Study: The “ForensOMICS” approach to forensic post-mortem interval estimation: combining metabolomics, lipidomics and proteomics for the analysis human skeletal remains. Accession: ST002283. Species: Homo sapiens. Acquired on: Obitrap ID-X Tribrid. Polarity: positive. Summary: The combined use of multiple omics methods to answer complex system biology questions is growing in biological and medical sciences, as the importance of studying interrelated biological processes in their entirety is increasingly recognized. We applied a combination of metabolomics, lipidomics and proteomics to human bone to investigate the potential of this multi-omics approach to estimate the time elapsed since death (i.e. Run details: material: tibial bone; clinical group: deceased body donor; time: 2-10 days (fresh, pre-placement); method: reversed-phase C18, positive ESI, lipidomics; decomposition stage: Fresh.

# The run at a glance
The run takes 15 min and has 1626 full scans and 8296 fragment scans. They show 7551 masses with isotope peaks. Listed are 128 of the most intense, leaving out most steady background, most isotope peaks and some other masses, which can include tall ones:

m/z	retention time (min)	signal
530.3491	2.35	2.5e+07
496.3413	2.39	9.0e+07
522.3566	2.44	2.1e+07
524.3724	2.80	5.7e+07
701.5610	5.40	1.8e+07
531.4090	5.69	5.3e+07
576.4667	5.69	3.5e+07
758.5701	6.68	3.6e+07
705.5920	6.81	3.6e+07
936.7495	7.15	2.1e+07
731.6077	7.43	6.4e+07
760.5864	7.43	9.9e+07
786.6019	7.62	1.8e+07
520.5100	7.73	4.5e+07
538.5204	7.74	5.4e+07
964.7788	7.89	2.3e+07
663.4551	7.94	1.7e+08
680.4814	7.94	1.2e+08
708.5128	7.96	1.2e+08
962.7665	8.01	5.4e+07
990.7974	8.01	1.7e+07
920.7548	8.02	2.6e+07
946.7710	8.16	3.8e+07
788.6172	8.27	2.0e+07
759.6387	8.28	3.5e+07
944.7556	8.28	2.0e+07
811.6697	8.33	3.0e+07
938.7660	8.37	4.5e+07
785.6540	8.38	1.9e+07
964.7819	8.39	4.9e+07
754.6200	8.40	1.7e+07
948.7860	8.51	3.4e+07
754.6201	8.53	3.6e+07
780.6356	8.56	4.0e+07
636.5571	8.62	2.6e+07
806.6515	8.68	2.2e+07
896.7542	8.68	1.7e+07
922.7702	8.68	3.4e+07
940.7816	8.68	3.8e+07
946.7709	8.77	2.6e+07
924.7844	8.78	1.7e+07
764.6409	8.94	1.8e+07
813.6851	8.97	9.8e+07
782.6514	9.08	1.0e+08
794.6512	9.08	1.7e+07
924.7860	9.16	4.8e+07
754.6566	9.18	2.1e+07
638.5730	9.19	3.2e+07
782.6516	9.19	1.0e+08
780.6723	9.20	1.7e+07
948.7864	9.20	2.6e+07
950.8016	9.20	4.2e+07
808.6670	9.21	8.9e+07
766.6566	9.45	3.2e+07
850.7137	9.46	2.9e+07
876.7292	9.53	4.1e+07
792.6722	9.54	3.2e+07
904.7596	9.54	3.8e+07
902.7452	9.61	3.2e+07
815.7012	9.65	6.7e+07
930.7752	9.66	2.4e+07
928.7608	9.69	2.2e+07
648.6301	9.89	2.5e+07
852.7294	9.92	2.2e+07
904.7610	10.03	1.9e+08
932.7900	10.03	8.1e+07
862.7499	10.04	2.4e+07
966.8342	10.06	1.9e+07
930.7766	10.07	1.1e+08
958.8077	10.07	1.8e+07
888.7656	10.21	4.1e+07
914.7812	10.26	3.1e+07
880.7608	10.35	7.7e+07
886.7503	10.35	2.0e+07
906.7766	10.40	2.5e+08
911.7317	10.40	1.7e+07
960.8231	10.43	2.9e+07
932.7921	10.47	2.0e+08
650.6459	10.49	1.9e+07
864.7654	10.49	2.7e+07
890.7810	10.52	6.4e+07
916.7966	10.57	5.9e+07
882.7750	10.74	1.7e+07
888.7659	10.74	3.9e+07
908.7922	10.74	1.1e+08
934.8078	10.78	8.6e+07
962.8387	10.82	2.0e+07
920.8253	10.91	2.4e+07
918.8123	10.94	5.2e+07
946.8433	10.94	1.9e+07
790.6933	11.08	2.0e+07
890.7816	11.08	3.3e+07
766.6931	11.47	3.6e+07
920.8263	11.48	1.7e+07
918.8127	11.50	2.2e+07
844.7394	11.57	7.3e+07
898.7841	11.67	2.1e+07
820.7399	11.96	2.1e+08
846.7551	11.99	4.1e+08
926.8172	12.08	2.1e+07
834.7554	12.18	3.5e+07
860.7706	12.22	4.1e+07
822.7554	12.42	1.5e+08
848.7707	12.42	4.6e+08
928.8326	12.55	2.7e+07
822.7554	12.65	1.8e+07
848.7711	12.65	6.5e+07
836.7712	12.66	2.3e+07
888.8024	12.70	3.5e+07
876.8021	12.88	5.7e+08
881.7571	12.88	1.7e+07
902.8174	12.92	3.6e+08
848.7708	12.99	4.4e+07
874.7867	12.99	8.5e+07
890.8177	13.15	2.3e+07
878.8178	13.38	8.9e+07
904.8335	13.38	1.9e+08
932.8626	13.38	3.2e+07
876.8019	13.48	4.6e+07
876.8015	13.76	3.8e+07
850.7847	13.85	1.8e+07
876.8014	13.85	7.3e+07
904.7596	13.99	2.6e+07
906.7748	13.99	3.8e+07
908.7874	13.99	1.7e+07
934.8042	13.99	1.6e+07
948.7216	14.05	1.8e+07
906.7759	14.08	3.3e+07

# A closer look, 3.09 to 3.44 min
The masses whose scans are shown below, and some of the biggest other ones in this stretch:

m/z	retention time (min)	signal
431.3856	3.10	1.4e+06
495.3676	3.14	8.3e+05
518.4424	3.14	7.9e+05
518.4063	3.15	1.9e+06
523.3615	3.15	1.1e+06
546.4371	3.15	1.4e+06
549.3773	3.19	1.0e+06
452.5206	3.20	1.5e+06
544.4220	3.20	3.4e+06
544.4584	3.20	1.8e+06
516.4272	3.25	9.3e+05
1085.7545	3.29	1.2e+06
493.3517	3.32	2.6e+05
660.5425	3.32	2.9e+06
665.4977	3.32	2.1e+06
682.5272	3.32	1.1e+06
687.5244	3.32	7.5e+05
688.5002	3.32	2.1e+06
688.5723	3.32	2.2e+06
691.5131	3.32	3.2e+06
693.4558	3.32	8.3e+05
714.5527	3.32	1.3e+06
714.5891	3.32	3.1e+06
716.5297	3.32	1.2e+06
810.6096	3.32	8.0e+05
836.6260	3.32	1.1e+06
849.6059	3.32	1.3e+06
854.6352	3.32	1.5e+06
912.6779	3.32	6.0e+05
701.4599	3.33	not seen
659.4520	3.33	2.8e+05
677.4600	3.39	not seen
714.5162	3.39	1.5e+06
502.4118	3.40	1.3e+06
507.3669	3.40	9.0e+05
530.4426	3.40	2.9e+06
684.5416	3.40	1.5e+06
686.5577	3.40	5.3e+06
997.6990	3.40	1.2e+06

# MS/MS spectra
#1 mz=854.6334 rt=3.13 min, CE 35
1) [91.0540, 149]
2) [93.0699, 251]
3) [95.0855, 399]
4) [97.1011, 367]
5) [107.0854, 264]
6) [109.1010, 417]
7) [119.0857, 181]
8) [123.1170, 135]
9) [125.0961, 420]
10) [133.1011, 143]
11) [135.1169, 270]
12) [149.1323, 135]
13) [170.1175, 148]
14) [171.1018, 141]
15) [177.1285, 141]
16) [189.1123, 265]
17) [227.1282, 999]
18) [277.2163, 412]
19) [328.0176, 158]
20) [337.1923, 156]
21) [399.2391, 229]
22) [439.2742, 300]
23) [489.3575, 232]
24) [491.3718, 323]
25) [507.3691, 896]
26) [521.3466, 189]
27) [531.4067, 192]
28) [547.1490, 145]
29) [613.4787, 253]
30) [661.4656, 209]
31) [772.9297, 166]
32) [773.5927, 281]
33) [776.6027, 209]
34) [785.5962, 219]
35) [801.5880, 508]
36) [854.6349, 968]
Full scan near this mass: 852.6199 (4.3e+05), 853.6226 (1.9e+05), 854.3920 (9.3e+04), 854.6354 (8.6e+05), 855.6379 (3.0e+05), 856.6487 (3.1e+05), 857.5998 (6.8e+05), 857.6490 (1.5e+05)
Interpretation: Low-mass fragments fit 171.1018 C9H15O3+, 170.1175 C9H16NO2+, 149.1323 C11H17+, 125.0961 C8H13O+, 123.1170 C9H15+, 119.0857 C9H11+, 109.1010 C8H13+, 107.0854 C8H11+, 97.1011 C7H13+, 95.0855 C7H11+, 93.0699 C7H9+, 91.0540 C7H7+.

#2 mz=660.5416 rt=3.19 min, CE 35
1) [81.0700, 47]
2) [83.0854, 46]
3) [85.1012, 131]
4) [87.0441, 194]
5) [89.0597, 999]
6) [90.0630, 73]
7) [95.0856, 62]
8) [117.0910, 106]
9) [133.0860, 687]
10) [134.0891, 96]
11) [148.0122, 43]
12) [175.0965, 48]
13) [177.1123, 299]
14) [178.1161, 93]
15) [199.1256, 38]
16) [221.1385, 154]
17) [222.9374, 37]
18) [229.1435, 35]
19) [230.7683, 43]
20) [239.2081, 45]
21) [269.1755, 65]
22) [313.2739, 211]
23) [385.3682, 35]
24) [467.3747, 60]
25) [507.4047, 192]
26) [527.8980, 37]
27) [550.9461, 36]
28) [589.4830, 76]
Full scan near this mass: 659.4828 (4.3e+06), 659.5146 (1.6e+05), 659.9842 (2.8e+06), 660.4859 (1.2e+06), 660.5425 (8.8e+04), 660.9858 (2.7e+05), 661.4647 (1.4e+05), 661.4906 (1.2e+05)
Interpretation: Likely formula C37H70O8 ([M+NH4]+, ion C37H74NO8+). This ion alone may not settle the call. Confidence 0.78. The spectrum may be mixed.
Fragment ions:
- 81.0700 C6H9+
- 83.0854 C6H11+
- 85.1012 C6H13+
- 87.0441 C4H7O2+
- 95.0856 C7H11+
- 117.0910 C6H13O2+
- 175.0965 C8H15O4+
- 269.1755 C15H25O4+
- 313.2739 C19H37O3+
- 589.4830 C37H65O5+

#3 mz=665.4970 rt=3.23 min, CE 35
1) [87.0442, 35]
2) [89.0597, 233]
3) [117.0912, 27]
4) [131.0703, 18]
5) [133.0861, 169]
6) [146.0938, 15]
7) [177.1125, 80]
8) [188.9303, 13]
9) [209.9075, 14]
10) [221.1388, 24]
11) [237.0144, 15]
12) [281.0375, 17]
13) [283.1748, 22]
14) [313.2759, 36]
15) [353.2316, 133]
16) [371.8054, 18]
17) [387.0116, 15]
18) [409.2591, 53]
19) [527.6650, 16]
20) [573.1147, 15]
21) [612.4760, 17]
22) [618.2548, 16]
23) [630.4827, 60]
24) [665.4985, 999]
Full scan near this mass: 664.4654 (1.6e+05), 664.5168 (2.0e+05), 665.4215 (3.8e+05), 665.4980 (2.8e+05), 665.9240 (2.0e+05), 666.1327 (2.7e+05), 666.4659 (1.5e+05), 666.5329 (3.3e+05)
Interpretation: Elutes with scan 2, and together they fit one molecule, C37H70O8, as [M+NH4]+ there and [M+Na]+ here. The ion is then C37H70NaO8+.
Fragment ions:
- 87.0442 C4H7O2+
- 117.0912 C6H13O2+
- 131.0703 C6H11O3+
- 283.1748 C12H27O7+
- 353.2316 C20H33O5+
- 665.4985 C37H70NaO8+ precursor

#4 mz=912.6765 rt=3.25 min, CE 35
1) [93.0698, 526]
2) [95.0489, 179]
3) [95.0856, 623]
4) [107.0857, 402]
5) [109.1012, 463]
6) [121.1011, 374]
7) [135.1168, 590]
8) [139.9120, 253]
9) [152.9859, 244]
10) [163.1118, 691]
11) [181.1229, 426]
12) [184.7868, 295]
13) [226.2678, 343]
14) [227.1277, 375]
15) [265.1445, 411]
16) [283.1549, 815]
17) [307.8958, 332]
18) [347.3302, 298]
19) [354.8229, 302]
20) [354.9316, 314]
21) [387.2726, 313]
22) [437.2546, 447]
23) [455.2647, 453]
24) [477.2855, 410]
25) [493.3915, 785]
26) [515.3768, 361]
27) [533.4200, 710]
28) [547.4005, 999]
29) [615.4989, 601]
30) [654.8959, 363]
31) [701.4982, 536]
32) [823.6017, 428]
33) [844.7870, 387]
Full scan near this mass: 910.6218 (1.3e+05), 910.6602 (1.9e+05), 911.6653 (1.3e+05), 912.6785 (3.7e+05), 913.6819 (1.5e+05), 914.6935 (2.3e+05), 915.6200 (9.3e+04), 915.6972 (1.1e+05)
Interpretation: Low-mass fragments fit 163.1118 C11H15O+, 109.1012 C8H13+, 107.0857 C8H11+, 95.0856 C7H11+, 93.0698 C7H9+.

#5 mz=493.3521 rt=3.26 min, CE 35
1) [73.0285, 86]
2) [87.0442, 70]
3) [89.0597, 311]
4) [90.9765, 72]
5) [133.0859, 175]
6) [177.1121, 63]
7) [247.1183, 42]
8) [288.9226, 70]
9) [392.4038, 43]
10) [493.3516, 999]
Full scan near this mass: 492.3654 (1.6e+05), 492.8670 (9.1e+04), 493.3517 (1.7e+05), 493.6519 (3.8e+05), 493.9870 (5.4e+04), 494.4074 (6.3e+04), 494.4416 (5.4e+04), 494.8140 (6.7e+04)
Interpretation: Ranked ion formulas (unconfirmed): C29H49O6+ 0.68. If C29H49O6+: fragments: 247.1183 C11H19O6+, 87.0442 C4H7O2+, 73.0285 C3H5O2+. The spectrum may be mixed.

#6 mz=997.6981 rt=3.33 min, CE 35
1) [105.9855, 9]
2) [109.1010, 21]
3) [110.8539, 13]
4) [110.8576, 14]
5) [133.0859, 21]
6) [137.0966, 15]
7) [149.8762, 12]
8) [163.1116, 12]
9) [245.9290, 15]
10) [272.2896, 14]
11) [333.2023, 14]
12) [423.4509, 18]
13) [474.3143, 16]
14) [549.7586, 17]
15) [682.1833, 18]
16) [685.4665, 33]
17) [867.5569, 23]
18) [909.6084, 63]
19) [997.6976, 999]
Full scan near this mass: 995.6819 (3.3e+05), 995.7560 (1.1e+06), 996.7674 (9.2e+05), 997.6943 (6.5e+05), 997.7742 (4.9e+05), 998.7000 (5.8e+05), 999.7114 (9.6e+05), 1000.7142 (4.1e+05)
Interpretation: Ion formula probably C50H102NaO17+. This ion alone may not settle the call.

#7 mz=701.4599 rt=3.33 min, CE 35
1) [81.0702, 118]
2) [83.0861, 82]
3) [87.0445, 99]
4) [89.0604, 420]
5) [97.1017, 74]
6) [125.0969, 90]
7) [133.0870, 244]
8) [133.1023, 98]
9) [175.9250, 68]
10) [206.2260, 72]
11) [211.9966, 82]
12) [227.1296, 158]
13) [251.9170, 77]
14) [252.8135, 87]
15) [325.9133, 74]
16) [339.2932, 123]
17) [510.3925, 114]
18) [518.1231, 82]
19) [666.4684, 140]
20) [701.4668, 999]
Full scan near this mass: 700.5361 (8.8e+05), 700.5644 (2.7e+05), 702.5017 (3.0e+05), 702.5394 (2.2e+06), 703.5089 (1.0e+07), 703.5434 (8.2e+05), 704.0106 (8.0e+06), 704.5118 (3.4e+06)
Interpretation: Low-mass fragments fit 97.1017 C7H13+, 89.0604 C4H9O2+, 87.0445 C4H7O2+, 83.0861 C6H11+, 81.0702 C6H9+. Commonly read as 89.0604 (polyethylene glycol unit), though other structures fit.

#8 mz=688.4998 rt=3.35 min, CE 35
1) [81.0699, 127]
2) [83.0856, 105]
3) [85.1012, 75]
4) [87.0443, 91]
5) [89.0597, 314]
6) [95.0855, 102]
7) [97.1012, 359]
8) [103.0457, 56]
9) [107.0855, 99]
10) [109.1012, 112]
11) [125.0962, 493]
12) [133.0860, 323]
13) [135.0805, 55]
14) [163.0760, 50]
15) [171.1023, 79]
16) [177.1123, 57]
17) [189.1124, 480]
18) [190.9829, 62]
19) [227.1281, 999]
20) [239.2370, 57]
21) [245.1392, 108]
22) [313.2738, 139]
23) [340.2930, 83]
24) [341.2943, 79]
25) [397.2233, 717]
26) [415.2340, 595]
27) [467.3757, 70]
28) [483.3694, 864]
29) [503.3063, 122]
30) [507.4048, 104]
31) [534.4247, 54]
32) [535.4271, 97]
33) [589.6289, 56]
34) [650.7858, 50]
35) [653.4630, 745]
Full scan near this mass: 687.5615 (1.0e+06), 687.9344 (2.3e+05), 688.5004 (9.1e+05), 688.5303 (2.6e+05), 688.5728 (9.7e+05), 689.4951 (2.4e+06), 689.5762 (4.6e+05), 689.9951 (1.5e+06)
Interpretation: Ion formula probably C37H70NO10+. The spectrum may be mixed.
Fragment ions:
- 81.0699 C6H9+
- 83.0856 C6H11+
- 85.1012 C6H13+
- 87.0443 C4H7O2+
- 95.0855 C7H11+
- 97.1012 C7H13+
- 107.0855 C8H11+
- 109.1012 C8H13+
- 125.0962 C8H13O+
- 135.0805 C9H11O+
- 163.0760 C10H11O2+
- 171.1023 C9H15O3+
- 189.1124 C9H17O4+
- 190.9829 C5H3O8+
- 227.1281 C12H19O4+
- 239.2370 C16H31O+
- 245.1392 C12H21O5+
- 313.2738 C19H37O3+
- 415.2340 C21H35O8+
- 483.3694 C28H51O6+
- 507.4048 C31H55O5+
- 653.4630 C37H65O9+ loss of H2O + NH3

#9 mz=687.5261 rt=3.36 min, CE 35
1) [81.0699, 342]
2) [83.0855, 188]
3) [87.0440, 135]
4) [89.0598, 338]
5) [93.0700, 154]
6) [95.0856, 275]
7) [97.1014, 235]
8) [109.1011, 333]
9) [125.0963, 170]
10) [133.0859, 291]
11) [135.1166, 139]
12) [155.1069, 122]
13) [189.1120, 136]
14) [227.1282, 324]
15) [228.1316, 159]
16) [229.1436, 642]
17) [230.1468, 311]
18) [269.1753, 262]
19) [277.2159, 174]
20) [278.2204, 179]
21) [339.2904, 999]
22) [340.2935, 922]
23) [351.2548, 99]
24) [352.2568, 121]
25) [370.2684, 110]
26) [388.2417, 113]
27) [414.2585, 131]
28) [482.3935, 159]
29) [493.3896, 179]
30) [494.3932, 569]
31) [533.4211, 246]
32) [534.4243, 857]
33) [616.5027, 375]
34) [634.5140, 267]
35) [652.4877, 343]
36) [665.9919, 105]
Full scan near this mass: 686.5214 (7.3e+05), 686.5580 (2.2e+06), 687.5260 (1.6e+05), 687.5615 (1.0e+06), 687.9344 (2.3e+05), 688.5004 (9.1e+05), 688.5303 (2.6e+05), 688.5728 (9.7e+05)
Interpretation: Losses from the precursor: H2O + NH3 to 652.4877. Low-mass fragments fit 155.1069 C9H15O2+, 125.0963 C8H13O+, 109.1011 C8H13+, 97.1014 C7H13+, 95.0856 C7H11+, 93.0700 C7H9+, 89.0598 C4H9O2+, 87.0440 C4H7O2+, 83.0855 C6H11+, 81.0699 C6H9+. Commonly read as 89.0598 (polyethylene glycol unit), though other structures fit. The spectrum may be mixed.

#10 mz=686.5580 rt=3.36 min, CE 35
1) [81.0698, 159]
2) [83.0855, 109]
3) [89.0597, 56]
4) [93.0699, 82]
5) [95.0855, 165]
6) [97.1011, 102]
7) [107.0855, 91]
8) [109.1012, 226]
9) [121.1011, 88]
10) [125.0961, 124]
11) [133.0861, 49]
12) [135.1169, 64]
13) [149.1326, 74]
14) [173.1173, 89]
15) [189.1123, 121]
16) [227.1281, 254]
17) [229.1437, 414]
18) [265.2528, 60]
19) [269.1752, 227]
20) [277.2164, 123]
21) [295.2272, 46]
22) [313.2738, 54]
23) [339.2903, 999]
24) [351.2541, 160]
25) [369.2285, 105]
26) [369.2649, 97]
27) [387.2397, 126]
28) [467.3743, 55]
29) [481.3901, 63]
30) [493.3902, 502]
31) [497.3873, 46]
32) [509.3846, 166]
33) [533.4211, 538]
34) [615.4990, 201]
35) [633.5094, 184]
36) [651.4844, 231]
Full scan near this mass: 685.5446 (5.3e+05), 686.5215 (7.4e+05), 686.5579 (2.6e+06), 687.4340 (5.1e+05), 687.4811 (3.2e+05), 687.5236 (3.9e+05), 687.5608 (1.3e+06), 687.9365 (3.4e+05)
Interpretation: Ion formula probably C39H76NO8+.
Fragment ions:
- 81.0698 C6H9+
- 83.0855 C6H11+
- 93.0699 C7H9+
- 95.0855 C7H11+
- 97.1011 C7H13+
- 107.0855 C8H11+
- 109.1012 C8H13+
- 125.0961 C8H13O+
- 149.1326 C11H17+
- 173.1173 C9H17O3+
- 189.1123 C9H17O4+
- 227.1281 C12H19O4+
- 229.1437 C12H21O4+
- 265.2528 C18H33O+
- 269.1752 C15H25O4+
- 277.2164 C18H29O2+
- 295.2272 C18H31O3+
- 313.2738 C19H37O3+
- 339.2903 C21H39O3+
- 351.2541 C21H35O4+
- 369.2285 C20H33O6+
- 369.2649 C21H37O5+
- 467.3743 C28H51O5+
- 481.3901 C29H53O5+
- 615.4990 C39H67O5+
- 633.5094 C39H69O6+ loss of 2 H2O + NH3

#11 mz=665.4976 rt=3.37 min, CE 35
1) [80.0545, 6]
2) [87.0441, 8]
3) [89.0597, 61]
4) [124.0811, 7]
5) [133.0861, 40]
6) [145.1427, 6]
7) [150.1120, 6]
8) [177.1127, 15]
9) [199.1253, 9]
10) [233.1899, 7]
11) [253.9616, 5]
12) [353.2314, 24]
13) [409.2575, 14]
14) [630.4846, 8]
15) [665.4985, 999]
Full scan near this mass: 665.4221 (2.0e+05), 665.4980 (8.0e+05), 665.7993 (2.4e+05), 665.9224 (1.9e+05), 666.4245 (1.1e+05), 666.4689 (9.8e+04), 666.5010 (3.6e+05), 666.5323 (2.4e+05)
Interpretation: Elutes with scan 2, and together they fit one molecule, C37H70O8, as [M+NH4]+ there and [M+Na]+ here. The ion is then C37H70NaO8+.
Fragment ions:
- 87.0441 C4H7O2+
- 233.1899 C16H25O+
- 409.2575 C21H38NaO6+
- 665.4985 C37H70NaO8+ precursor

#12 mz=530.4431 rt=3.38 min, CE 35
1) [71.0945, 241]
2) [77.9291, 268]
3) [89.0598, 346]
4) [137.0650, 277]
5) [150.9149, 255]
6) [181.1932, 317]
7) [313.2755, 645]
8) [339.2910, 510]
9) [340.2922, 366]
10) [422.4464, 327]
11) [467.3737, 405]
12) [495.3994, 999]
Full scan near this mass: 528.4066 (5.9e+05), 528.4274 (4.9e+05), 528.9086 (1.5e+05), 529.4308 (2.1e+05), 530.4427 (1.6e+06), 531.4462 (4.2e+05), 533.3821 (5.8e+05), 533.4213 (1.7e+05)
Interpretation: Ion formula probably C30H60NO6+. This scan alone may not settle the call.

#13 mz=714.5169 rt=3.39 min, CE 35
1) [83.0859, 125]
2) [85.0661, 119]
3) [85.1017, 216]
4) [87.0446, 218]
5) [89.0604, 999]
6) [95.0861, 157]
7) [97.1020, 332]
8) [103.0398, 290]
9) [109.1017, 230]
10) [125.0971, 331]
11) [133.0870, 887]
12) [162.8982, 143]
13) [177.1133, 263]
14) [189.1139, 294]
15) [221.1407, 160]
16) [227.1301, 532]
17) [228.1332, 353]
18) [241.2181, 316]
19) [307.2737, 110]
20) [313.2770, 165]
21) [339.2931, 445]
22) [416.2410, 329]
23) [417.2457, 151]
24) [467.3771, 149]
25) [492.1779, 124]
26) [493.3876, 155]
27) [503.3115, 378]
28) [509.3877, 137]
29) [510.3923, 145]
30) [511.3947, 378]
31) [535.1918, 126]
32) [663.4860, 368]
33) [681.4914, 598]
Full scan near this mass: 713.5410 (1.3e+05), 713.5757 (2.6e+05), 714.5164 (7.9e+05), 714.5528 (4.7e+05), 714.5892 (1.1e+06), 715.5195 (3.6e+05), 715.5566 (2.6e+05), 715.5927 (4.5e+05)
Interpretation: Low-mass fragments fit 109.1017 C8H13+, 95.0861 C7H11+, 89.0604 C4H9O2+, 87.0446 C4H7O2+, 85.1017 C6H13+, 83.0859 C6H11+. Commonly read as 89.0604 (polyethylene glycol unit), though other structures fit. The spectrum may be mixed.

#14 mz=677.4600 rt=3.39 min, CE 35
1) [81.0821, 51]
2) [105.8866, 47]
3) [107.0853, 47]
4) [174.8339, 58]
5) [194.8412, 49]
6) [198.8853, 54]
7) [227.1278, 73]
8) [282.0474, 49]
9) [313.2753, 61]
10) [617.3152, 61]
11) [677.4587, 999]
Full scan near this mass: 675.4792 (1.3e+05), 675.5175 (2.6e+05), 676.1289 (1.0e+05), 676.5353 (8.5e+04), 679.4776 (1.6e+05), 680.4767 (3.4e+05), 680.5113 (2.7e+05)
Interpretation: Ion formula probably C37H66NaO9+. This ion alone may not settle the call.

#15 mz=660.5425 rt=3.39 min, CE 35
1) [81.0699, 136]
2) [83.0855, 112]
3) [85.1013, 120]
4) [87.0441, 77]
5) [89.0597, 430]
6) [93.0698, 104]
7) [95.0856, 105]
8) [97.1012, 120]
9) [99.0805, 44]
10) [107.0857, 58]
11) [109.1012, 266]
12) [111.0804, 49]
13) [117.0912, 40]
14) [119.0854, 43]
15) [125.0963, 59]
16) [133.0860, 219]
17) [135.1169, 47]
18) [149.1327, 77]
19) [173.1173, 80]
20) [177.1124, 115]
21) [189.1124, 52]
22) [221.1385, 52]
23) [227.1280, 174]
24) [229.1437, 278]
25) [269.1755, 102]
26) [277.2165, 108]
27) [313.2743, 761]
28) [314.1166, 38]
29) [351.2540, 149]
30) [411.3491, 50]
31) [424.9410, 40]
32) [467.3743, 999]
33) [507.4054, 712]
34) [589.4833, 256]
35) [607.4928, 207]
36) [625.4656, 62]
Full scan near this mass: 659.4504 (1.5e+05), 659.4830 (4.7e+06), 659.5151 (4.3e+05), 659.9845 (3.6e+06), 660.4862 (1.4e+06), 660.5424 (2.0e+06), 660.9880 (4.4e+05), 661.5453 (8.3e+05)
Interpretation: Ion formula probably C37H74NO8+. Confidence 0.69. The spectrum may be mixed.
Fragment ions:
- 81.0699 C6H9+
- 83.0855 C6H11+
- 85.1013 C6H13+
- 87.0441 C4H7O2+
- 93.0698 C7H9+
- 95.0856 C7H11+
- 97.1012 C7H13+
- 99.0805 C6H11O+
- 107.0857 C8H11+
- 109.1012 C8H13+
- 111.0804 C7H11O+
- 117.0912 C6H13O2+
- 119.0854 C9H11+
- 125.0963 C8H13O+
- 149.1327 C11H17+
- 173.1173 C9H17O3+
- 189.1124 C9H17O4+
- 227.1280 C12H19O4+
- 229.1437 C12H21O4+
- 269.1755 C15H25O4+
- 277.2165 C18H29O2+
- 313.2743 C19H37O3+
- 351.2540 C21H35O4+
- 589.4833 C37H65O5+
- 607.4928 C37H67O6+ loss of 2 H2O + NH3

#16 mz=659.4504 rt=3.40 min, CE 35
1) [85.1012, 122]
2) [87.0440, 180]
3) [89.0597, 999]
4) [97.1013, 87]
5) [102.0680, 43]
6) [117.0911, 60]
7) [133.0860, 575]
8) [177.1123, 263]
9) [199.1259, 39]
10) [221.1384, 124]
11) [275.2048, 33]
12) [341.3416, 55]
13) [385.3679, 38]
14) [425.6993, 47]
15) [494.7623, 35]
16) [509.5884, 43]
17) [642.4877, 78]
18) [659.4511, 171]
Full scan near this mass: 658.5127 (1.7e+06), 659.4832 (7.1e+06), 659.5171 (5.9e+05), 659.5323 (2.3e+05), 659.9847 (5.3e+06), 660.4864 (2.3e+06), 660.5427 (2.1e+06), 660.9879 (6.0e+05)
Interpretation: Ranked ion formulas (unconfirmed): C37H64NaO8+ 0.68. The first would be C37H64O8 as [M+Na]+. If C37H64NaO8+: peaks explained: 341.3416 C22H45O2+, 117.0911 C6H13O2+, 97.1013 C7H13+, 87.0440 C4H7O2+, 85.1012 C6H13+. The spectrum may be mixed.

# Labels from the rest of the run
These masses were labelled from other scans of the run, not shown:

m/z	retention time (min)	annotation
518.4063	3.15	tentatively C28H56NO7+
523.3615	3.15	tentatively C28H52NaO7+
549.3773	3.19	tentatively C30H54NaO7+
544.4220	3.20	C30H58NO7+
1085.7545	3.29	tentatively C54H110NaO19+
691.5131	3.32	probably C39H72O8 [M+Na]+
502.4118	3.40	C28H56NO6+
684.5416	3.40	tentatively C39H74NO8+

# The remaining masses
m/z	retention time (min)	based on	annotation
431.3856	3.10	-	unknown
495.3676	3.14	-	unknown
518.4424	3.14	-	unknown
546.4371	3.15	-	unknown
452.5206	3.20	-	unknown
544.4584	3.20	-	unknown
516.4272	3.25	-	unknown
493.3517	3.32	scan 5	unknown
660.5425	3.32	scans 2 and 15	probably C37H70O8 [M+NH4]+ (the spectrum may be mixed)
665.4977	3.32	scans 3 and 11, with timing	probably [M+Na]+ of the molecule that gives 660.5425 (C37H70O8)
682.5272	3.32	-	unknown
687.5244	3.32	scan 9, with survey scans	probably an isotope peak of 686.5212
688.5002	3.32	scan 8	tentatively C37H70NO10+ (the spectrum may be mixed)
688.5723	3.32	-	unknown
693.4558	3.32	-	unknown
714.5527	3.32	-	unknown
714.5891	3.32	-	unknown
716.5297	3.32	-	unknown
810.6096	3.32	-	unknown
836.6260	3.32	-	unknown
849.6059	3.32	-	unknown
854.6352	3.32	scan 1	unknown
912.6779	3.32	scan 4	unknown
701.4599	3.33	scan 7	unknown
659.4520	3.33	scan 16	unknown
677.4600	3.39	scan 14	tentatively C37H66NaO9+ (not in the survey scan, so doubtful)
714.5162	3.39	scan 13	unknown
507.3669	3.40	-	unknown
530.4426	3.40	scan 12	tentatively C30H60NO6+
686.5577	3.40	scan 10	tentatively C39H76NO8+
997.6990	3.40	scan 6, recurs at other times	tentatively C50H102NaO17+ (perhaps background, or a peak's tail)

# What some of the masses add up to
- At 3.32 min, 2 masses probably come from one molecule, C37H70O8: 660.5425 [M+NH4]+ and 665.4977 [M+Na]+.